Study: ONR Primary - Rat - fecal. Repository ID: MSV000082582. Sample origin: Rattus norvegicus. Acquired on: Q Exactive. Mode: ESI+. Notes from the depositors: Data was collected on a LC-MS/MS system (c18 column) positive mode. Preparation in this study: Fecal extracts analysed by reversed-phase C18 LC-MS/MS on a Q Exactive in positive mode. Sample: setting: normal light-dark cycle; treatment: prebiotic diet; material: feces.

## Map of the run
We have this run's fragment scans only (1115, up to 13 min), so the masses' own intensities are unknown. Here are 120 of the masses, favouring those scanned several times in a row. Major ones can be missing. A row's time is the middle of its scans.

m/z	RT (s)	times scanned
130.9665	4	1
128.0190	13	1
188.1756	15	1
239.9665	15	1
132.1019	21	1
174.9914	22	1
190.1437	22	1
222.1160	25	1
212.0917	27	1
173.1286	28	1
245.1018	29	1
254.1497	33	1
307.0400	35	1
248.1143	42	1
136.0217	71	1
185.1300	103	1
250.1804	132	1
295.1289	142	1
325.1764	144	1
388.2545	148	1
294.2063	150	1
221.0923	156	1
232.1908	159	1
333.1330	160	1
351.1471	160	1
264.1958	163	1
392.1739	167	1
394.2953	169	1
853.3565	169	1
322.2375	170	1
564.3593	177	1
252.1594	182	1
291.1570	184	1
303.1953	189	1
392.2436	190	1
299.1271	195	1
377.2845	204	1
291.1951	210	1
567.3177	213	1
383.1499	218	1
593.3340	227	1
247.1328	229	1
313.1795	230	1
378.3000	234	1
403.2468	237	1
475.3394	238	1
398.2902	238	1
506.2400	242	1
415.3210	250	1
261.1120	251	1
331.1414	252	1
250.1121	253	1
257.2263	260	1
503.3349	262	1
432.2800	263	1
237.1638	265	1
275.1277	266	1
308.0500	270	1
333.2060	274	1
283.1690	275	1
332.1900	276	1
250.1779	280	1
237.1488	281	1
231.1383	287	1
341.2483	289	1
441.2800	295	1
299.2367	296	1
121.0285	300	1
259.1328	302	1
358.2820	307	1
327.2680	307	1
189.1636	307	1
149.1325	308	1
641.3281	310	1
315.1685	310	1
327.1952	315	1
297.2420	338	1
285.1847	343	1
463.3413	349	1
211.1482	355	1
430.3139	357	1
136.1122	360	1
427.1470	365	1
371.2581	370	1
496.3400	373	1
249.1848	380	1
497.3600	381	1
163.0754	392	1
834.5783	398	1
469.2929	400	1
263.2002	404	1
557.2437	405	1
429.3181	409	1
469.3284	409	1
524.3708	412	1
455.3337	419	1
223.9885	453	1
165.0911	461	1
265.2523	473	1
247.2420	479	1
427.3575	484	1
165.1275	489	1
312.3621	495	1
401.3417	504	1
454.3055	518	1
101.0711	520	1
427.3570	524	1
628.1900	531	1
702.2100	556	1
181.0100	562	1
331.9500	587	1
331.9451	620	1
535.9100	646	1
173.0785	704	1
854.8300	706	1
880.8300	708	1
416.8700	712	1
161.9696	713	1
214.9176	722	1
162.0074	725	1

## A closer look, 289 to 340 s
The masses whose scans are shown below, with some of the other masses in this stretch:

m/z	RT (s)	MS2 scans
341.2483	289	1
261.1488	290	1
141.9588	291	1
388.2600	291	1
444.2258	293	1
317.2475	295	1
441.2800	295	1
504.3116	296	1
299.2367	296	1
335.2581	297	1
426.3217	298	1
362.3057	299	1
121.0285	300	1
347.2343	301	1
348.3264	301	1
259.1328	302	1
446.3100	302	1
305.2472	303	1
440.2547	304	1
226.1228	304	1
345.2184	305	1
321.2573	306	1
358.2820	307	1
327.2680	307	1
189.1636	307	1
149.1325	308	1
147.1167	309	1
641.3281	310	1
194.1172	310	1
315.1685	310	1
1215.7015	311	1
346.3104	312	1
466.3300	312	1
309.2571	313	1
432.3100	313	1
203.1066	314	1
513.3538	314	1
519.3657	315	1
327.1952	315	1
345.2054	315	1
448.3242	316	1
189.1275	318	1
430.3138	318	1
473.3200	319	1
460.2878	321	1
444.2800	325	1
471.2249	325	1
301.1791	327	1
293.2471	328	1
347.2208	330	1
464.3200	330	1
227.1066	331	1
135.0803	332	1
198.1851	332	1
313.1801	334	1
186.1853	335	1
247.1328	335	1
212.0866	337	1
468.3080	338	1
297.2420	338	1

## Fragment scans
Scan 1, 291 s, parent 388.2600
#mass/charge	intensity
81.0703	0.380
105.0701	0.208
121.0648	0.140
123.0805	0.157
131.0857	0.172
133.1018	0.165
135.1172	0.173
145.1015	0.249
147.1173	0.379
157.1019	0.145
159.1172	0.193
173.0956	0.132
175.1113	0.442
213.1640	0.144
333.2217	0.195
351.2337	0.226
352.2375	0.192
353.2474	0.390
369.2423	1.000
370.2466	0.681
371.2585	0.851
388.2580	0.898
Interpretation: Best ion formula, uncertain: C22H34N3O3+. Estimated probability 0.54.
Annotated peaks:
- 81.0703 C6H9+
- 105.0701 C8H9+
- 121.0648 C8H9O+
- 123.0805 C8H11O+
- 131.0857 C10H11+
- 133.1018 C10H13+
- 135.1172 C10H15+
- 145.1015 C11H13+
- 147.1173 C11H15+
- 157.1019 C12H13+
- 159.1172 C12H15+
- 173.0956 C12H13O+
- 175.1113 C12H15O+
- 213.1640 C16H21+
- 333.2217 C22H27N3+•
- 352.2375 C22H30N3O+ (2 H2O lost)
- 353.2474 C22H31N3O+•
- 369.2423 C22H31N3O2+•
- 371.2585 C22H33N3O2+•
- 388.2580 precursor

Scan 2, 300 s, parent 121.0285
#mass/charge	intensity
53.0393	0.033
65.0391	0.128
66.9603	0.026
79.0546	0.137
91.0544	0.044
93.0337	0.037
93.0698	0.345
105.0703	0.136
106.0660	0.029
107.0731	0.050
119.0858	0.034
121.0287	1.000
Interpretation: The ion is C7H5O2+.

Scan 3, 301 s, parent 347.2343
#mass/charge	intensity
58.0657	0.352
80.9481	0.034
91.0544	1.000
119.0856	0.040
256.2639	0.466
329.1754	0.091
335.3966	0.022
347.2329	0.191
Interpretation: Best ion formula, uncertain: C20H31N2O3+. Estimated probability 0.52.
Annotated peaks:
- 58.0657 C3H8N+
- 91.0544 C7H7+
- 119.0856 C9H11+
- 347.2329 precursor

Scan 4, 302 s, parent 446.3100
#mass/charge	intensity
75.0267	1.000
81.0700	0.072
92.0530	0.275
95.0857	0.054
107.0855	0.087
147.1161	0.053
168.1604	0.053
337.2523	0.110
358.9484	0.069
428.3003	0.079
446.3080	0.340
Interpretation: Best ion formula, uncertain: C27H44NO2S+. Estimated probability 0.51.
Annotated peaks:
- 75.0267 C3H7S+
- 81.0700 C6H9+
- 92.0530 C3H10NS+
- 95.0857 C7H11+
- 107.0855 C8H11+
- 147.1161 C11H15+
- 337.2523 C24H33O+
- 428.3003 C27H42NOS+ (H2O lost)
- 446.3080 precursor
Possible structures for C27H45NO3S [M+H-H2O]+ (probability):
- 0.14 CSCCNC(=O)CCC(C)C1CCC2C3C(=O)CC4CC(O)CCC4(C)C3CCC12C (in silico)
- 0.86 none of these

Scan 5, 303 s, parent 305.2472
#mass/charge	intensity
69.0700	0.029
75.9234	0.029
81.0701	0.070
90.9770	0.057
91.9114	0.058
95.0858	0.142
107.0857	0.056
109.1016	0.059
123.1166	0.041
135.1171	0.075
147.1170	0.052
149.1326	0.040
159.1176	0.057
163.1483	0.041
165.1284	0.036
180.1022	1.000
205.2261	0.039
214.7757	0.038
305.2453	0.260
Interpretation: The ion is C20H33O2+. Some main peaks are unassigned, so the spectrum may be mixed.

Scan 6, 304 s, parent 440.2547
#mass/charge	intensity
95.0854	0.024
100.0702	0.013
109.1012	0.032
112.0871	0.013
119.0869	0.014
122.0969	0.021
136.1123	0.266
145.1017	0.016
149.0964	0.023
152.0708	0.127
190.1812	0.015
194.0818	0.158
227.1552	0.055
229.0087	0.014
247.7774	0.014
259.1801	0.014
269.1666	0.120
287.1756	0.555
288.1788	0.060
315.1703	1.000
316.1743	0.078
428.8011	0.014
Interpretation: Low-mass fragments fit 152.0708 C8H10NO2+, 136.1123 C9H14N+. Formula: undetermined. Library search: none.

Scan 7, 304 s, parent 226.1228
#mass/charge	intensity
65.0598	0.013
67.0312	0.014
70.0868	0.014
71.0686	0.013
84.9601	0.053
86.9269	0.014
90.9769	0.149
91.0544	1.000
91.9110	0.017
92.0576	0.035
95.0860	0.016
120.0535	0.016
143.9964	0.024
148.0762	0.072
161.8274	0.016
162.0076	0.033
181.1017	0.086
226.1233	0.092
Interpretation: Best ion formula, uncertain: C15H16NO+. This scan alone may not settle the call. Estimated probability 0.90.
Annotated peaks:
- 91.0544 C7H7+
- 148.0762 C9H10NO+ (C6H6 lost)
- 181.1017 C14H13+ (CH3NO lost)
- 226.1233 precursor

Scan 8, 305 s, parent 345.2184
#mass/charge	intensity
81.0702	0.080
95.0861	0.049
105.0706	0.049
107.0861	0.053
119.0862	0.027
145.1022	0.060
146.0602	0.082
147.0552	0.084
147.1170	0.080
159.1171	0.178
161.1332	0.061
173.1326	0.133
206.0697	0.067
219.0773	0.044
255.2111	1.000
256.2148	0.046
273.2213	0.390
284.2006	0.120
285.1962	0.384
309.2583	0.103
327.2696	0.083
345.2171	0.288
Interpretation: Ion C20H29N2O3+, likely [M+H]+ of C20H28N2O3; structure open. This scan alone may not settle the call. Estimated probability 0.74.
Annotated peaks:
- 81.0702 C6H9+
- 95.0861 C7H11+
- 105.0706 C8H9+
- 107.0861 C8H11+
- 145.1022 C11H13+
- 146.0602 C9H8NO+
- 147.0552 C8H7N2O+
- 147.1170 C11H15+
- 159.1171 C12H15+
- 161.1332 C12H17+
- 173.1326 C13H17+
- 219.0773 C11H11N2O3+
- 255.2111 C19H27+ (CH2N2O3 lost)
- 273.2213 C19H29O+ (CN2O2 lost)
- 284.2006 C19H26NO+ (CH3NO2 lost)
- 285.1962 C18H25N2O+ (C2H4O2 lost)
- 345.2171 precursor

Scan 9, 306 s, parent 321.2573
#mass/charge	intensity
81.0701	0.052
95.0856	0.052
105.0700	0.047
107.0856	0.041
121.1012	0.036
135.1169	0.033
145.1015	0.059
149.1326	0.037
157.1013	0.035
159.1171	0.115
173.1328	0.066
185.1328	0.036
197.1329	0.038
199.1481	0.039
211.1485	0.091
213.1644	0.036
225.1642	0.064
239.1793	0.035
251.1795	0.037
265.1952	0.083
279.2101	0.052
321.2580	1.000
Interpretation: Best ion formula, uncertain: C24H33+. Estimated probability 0.87.
Annotated peaks:
- 81.0701 C6H9+
- 95.0856 C7H11+
- 105.0700 C8H9+
- 107.0856 C8H11+
- 121.1012 C9H13+
- 135.1169 C10H15+
- 145.1015 C11H13+
- 149.1326 C11H17+
- 157.1013 C12H13+
- 159.1171 C12H15+
- 173.1328 C13H17+
- 185.1328 C14H17+
- 197.1329 C15H17+
- 199.1481 C15H19+
- 211.1485 C16H19+
- 213.1644 C16H21+
- 225.1642 C17H21+ (C7H12 lost)
- 239.1793 C18H23+ (C6H10 lost)
- 251.1795 C19H23+ (C5H10 lost)
- 265.1952 C20H25+ (C4H8 lost)
- 279.2101 C21H27+ (C3H6 lost)
- 321.2580 precursor

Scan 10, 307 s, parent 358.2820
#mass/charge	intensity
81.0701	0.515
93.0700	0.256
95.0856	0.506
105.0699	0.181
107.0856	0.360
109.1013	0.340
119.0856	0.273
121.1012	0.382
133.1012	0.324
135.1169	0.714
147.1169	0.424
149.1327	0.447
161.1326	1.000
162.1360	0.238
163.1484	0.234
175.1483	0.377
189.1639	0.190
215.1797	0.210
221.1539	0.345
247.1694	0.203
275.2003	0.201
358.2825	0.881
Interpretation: Low-mass fragments fit 163.1484 C12H19+, 161.1326 C12H17+, 149.1327 C11H17+, 147.1169 C11H15+, 135.1169 C10H15+, 133.1012 C10H13+, 121.1012 C9H13+, 119.0856 C9H11+, 109.1013 C8H13+, 107.0856 C8H11+, 105.0699 C8H9+, 95.0856 C7H11+, 93.0700 C7H9+, 81.0701 C6H9+. Formula: undetermined. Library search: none.

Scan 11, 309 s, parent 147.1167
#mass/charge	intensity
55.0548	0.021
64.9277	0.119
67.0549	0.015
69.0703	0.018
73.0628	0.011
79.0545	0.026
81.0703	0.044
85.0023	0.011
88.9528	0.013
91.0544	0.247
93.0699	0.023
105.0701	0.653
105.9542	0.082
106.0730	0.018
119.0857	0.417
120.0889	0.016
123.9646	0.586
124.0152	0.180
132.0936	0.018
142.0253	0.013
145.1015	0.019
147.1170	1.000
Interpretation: Best ion formula, uncertain: C11H15+. Estimated probability 0.89.
Annotated peaks:
- 81.0703 C6H9+ (C5H6 lost)
- 91.0544 C7H7+ (C4H8 lost)
- 105.0701 C8H9+ (C3H6 lost)
- 119.0857 C9H11+ (C2H4 lost)
- 147.1170 precursor

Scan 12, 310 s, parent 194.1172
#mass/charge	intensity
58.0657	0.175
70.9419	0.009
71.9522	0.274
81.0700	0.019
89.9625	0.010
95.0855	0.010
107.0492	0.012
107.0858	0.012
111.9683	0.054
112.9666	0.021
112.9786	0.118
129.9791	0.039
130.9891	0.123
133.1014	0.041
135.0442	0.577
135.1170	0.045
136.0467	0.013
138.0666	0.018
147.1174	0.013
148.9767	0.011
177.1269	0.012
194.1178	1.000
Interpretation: Ion C11H16NO2+, likely [M]+ of C11H16NO2; structure open. Estimated probability 0.81.
Annotated peaks:
- 58.0657 C3H8N+
- 133.1014 C10H13+ (CH3NO2 lost)
- 135.0442 C8H7O2+ (C3H9N lost)
- 135.1170 C10H15+ (CHNO2 lost)
- 194.1178 precursor
Possible structures for C11H16NO2 [M]+ (probability):
- 0.48 (4-carboxyphenyl)methyl-trimethylazanium, C[N+](C)(C)Cc1ccc(C(=O)O)cc1
- 0.03 (3-carboxyphenyl)methyl-trimethylazanium, C[N+](C)(C)Cc1cccc(C(=O)O)c1
- 0.49 none of these

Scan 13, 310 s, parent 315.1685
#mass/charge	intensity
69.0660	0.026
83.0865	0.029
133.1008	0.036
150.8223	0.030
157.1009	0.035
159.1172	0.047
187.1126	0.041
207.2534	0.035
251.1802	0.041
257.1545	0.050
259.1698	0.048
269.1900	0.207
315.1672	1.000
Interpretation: The ion is C16H24N2NaO3+. Another ion of the same compound would help confirm this.

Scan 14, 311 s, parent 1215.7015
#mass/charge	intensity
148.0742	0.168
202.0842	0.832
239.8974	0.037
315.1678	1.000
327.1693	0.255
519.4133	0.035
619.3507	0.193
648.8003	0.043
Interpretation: Best ion formula, uncertain: C66H96N8NaO12+. Estimated probability 0.88. Likely class: Tetrapyrroles and derivatives.
Annotated peaks:
- 148.0742 C7H11NNaO+

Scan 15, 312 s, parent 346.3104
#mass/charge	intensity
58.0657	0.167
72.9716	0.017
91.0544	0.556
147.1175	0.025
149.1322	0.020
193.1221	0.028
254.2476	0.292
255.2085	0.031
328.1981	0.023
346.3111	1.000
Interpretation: [M]+ of C23H40NO; a weak lead is CC(=O)CCCCCCCCCCCC[N+](C)(C)Cc1ccccc1 or something close to it. Estimated probability 0.62. Likely class: Benzene and substituted derivatives.
Annotated peaks:
- 58.0657 C3H8N+
- 91.0544 C7H7+
- 147.1175 C11H15+
- 254.2476 C16H32NO+ (C7H8 lost)
- 346.3111 precursor

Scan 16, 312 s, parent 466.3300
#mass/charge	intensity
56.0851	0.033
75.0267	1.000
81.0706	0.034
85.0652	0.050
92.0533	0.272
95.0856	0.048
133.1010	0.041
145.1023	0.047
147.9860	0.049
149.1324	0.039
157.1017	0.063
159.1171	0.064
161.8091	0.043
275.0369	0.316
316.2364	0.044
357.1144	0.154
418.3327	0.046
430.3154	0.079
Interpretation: Low-mass fragments fit 159.1171 C12H15+, 157.1017 C12H13+, 85.0652 C5H9O+. Formula: undetermined. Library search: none.

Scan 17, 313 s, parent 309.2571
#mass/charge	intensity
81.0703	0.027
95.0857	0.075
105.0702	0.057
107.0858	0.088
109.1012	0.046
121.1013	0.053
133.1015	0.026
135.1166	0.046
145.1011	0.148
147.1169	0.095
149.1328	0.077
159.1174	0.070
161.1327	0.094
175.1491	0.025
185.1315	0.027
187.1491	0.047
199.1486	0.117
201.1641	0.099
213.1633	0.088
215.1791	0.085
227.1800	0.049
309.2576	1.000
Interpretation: Best ion formula, uncertain: C23H33+. This scan alone may not settle the call. Estimated probability 0.81.
Annotated peaks:
- 81.0703 C6H9+
- 95.0857 C7H11+
- 105.0702 C8H9+
- 107.0858 C8H11+
- 109.1012 C8H13+
- 121.1013 C9H13+
- 133.1015 C10H13+
- 135.1166 C10H15+
- 145.1011 C11H13+
- 147.1169 C11H15+
- 149.1328 C11H17+
- 159.1174 C12H15+
- 161.1327 C12H17+
- 175.1491 C13H19+
- 187.1491 C14H19+
- 199.1486 C15H19+
- 201.1641 C15H21+
- 213.1633 C16H21+ (C7H12 lost)
- 215.1791 C16H23+ (C7H10 lost)
- 227.1800 C17H23+ (C6H10 lost)
- 309.2576 precursor

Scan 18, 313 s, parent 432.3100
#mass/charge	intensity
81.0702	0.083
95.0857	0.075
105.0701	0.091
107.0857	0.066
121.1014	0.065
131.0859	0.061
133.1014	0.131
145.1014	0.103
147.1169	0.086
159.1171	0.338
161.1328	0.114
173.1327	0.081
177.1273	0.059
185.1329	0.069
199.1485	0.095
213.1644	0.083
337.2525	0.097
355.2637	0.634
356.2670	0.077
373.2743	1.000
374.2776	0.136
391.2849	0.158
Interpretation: Best ion formula, uncertain: C26H42NO4+. Another ion of the same compound would help confirm this. Estimated probability 0.90.
Annotated peaks:
- 81.0702 C6H9+
- 95.0857 C7H11+
- 105.0701 C8H9+
- 107.0857 C8H11+
- 121.1014 C9H13+
- 131.0859 C10H11+
- 133.1014 C10H13+
- 145.1014 C11H13+
- 147.1169 C11H15+
- 159.1171 C12H15+
- 161.1328 C12H17+
- 173.1327 C13H17+
- 177.1273 C12H17O+
- 185.1329 C14H17+
- 199.1485 C15H19+
- 213.1644 C16H21+
- 337.2525 C24H33O+
- 355.2637 C24H35O2+ (C2H7NO2 lost)
- 373.2743 C24H37O3+ (C2H5NO lost)
- 391.2849 C24H39O4+ (C2H3N lost)

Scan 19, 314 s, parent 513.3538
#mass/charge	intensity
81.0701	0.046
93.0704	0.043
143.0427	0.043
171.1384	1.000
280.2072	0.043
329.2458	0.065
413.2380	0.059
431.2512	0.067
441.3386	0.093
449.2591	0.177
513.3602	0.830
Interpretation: Low-mass fragments fit 171.1384 C10H19O2+. Formula candidates: C30H50NaO5+, score 0.10. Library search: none.

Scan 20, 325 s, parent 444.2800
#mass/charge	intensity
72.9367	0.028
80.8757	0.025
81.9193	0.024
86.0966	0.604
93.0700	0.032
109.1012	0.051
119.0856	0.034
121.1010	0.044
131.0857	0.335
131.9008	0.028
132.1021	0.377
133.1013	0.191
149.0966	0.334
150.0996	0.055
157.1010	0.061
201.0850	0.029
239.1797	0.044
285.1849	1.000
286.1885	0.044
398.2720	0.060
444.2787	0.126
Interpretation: Low-mass fragments fit 157.1010 C12H13+, 149.0966 C10H13O+, 133.1013 C10H13+, 132.1021 C6H14NO2+, 131.0857 C10H11+, 109.1012 C8H13+, 86.0966 C5H12N+. Commonly read as 86.0966 (leucine or isoleucine immonium), though other structures fit. Formula: undetermined. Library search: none.

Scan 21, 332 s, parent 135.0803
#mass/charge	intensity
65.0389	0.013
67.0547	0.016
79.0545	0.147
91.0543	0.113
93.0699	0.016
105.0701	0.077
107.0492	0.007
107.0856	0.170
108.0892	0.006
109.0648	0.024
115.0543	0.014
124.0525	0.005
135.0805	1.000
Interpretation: The ion is C9H11O+. Estimated probability 1.00.
Annotated peaks:
- 65.0389 C5H5+ (C4H6O lost)
- 67.0547 C5H7+ (C4H4O lost)
- 79.0545 C6H7+ (C3H4O lost)
- 91.0543 C7H7+ (C2H4O lost)
- 93.0699 C7H9+ (C2H2O lost)
- 105.0701 C8H9+ (CH2O lost)
- 107.0492 C7H7O+ (C2H4 lost)
- 107.0856 C8H11+ (CO lost)
- 109.0648 C7H9O+ (C2H2 lost)
- 135.0805 precursor

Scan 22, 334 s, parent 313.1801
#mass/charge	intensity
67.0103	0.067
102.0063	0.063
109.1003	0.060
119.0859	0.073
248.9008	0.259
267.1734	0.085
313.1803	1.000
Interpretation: Best ion formula, uncertain: C20H25O3+.

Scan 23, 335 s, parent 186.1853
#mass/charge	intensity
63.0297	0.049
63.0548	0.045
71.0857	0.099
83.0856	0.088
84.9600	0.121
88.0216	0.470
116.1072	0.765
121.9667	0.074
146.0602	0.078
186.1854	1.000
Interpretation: Ion C11H24NO+, likely [M+H]+ of C11H23NO; structure open. Estimated probability 0.98.
Annotated peaks:
- 71.0857 C5H11+
- 83.0856 C6H11+
- 116.1072 C6H14NO+ (C5H10 lost)
- 186.1854 precursor
Possible structures for C11H23NO [M+H]+ (probability):
- 0.12 CCC(C)CNC(=O)C(C)C(C)C (in silico)
- 0.08 N-[(2S)-2-methylbutyl]hexanamide, CCCCCC(=O)NCC(C)CC
- 0.08 3-methyl-N-(2-methylbutyl)pentanamide, CCC(C)CNC(=O)CC(C)CC
- 0.07 N-pentylhexanamide, CCCCCNC(=O)CCCCC
- 0.65 none of these

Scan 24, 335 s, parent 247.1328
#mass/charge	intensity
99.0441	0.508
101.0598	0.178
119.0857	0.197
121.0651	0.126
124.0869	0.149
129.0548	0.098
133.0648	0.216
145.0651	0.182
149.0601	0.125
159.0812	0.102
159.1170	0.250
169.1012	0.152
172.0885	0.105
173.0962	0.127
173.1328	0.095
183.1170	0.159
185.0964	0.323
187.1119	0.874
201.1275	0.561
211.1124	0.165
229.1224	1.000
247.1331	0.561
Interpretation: The ion is C15H19O3+. Estimated probability 1.00.
Annotated peaks:
- 99.0441 C5H7O2+
- 101.0598 C5H9O2+
- 119.0857 C9H11+
- 121.0651 C8H9O+
- 129.0548 C6H9O3+
- 133.0648 C9H9O+
- 145.0651 C10H9O+
- 149.0601 C9H9O2+ (C6H10O lost)
- 159.0812 C11H11O+ (C4H8O2 lost)
- 159.1170 C12H15+ (C3H4O3 lost)
- 169.1012 C13H13+ (C2H6O3 lost)
- 172.0885 C12H12O+•
- 173.0962 C12H13O+ (C3H6O2 lost)
- 173.1328 C13H17+ (C2H2O3 lost)
- 183.1170 C14H15+ (CH2O2 + H2O lost)
- 185.0964 C13H13O+ (C2H6O2 lost)
- 187.1119 C13H15O+ (C2H4O2 lost)
- 201.1275 C14H17O+ (CH2O2 lost)
- 211.1124 C15H15O+ (2 H2O lost)
- 229.1224 C15H17O2+ (H2O lost)
- 247.1331 precursor

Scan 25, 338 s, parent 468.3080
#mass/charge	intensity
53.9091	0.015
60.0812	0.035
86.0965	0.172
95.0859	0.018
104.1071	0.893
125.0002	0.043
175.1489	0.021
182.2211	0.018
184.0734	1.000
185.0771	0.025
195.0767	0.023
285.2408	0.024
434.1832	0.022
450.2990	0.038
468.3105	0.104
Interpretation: Level 3: LPC 14:0 | C22H46NO7P | [M+H]+. The spectrum gives chain length, not branching or attachment site.
Annotated peaks:
- 86.0965 C5H12N+
- 104.1071 C5H14NO+
- 125.0002 C2H6O4P+
- 184.0734 C5H15NO4P+
- 468.3105 precursor

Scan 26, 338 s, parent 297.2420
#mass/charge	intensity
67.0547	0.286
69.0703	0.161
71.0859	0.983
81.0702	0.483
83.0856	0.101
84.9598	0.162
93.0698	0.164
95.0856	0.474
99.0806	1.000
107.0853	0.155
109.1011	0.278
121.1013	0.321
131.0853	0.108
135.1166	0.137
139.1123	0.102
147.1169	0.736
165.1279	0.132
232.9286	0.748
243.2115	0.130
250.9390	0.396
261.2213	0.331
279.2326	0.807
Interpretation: The ion is C18H33O3+. Estimated probability 1.00.
Annotated peaks:
- 67.0547 C5H7+
- 69.0703 C5H9+
- 71.0859 C5H11+
- 81.0702 C6H9+
- 83.0856 C6H11+
- 93.0698 C7H9+
- 95.0856 C7H11+
- 99.0806 C6H11O+
- 107.0853 C8H11+
- 109.1011 C8H13+
- 121.1013 C9H13+
- 131.0853 C10H11+
- 135.1166 C10H15+
- 139.1123 C9H15O+
- 147.1169 C11H15+
- 165.1279 C11H17O+
- 243.2115 C18H27+ (3 H2O lost)
- 261.2213 C18H29O+ (2 H2O lost)
- 279.2326 C18H31O2+ (H2O lost)

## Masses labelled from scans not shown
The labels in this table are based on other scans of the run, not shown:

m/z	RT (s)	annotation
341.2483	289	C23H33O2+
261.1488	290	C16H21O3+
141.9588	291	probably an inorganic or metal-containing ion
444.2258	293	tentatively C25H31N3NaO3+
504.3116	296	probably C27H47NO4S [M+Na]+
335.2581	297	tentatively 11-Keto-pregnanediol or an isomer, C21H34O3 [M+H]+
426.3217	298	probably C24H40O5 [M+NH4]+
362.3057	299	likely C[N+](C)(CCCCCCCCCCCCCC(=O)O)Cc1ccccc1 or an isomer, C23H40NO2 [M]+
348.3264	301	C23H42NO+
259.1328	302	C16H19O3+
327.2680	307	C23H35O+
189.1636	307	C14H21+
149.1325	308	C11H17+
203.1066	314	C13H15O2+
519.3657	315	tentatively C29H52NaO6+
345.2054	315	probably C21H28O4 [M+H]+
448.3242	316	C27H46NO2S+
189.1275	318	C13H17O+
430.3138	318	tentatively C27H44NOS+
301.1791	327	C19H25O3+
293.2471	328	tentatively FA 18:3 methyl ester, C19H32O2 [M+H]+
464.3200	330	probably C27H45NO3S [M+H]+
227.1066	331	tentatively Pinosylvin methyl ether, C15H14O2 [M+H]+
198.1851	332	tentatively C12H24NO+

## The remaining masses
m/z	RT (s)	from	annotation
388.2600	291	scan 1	tentatively C22H34N3O3+
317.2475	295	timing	probably [M+H-H2O]+ of the molecule that gives 335.2581 (tentatively 11-Keto-pregnanediol or an isomer)
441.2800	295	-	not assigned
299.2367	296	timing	probably [M+H-2H2O]+ of the molecule that gives 335.2581 (tentatively 11-Keto-pregnanediol or an isomer)
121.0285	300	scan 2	probably C7H5O2+
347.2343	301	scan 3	tentatively C20H31N2O3+
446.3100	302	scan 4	tentatively C27H44NO2S+
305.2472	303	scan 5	probably C20H33O2+ (the spectrum may be mixed)
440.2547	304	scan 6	not assigned
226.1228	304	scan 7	tentatively C15H16NO+
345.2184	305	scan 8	probably C20H28N2O3 [M+H]+
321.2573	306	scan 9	tentatively C24H33+
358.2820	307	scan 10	not assigned
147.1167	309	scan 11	tentatively C11H15+
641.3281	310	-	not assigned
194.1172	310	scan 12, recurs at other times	probably C11H16NO2 [M]+ (perhaps background, or a peak's tail)
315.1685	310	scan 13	probably C16H24N2NaO3+
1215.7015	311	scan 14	tentatively C66H96N8NaO12+
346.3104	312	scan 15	tentatively CC(=O)CCCCCCCCCCCC[N+](C)(C)Cc1ccccc1 or an isomer, C23H40NO [M]+, usually a lab contaminant
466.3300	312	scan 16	not assigned
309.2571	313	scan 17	tentatively C23H33+
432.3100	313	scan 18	tentatively C26H42NO4+
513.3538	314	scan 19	not assigned
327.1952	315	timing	probably [M+H-H2O]+ of the molecule that gives 345.2054 (C21H28O4)
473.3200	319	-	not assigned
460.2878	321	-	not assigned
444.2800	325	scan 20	not assigned
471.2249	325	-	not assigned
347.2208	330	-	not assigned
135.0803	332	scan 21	C9H11O+
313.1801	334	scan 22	tentatively C20H25O3+
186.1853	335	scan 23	probably C11H23NO [M+H]+
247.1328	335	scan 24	C15H19O3+
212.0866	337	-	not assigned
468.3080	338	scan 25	LPC 14:0, C22H46NO7P [M+H]+
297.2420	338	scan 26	C18H33O3+

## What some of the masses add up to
- At 297 s, 3 masses probably come from one molecule, tentatively 11-Keto-pregnanediol or an isomer (C21H34O3): 335.2581 [M+H]+, 317.2475 [M+H-H2O]+ and 299.2367 [M+H-2H2O]+.
- At 315 s, 2 masses probably come from one molecule, C21H28O4: 345.2054 [M+H]+ and 327.1952 [M+H-H2O]+.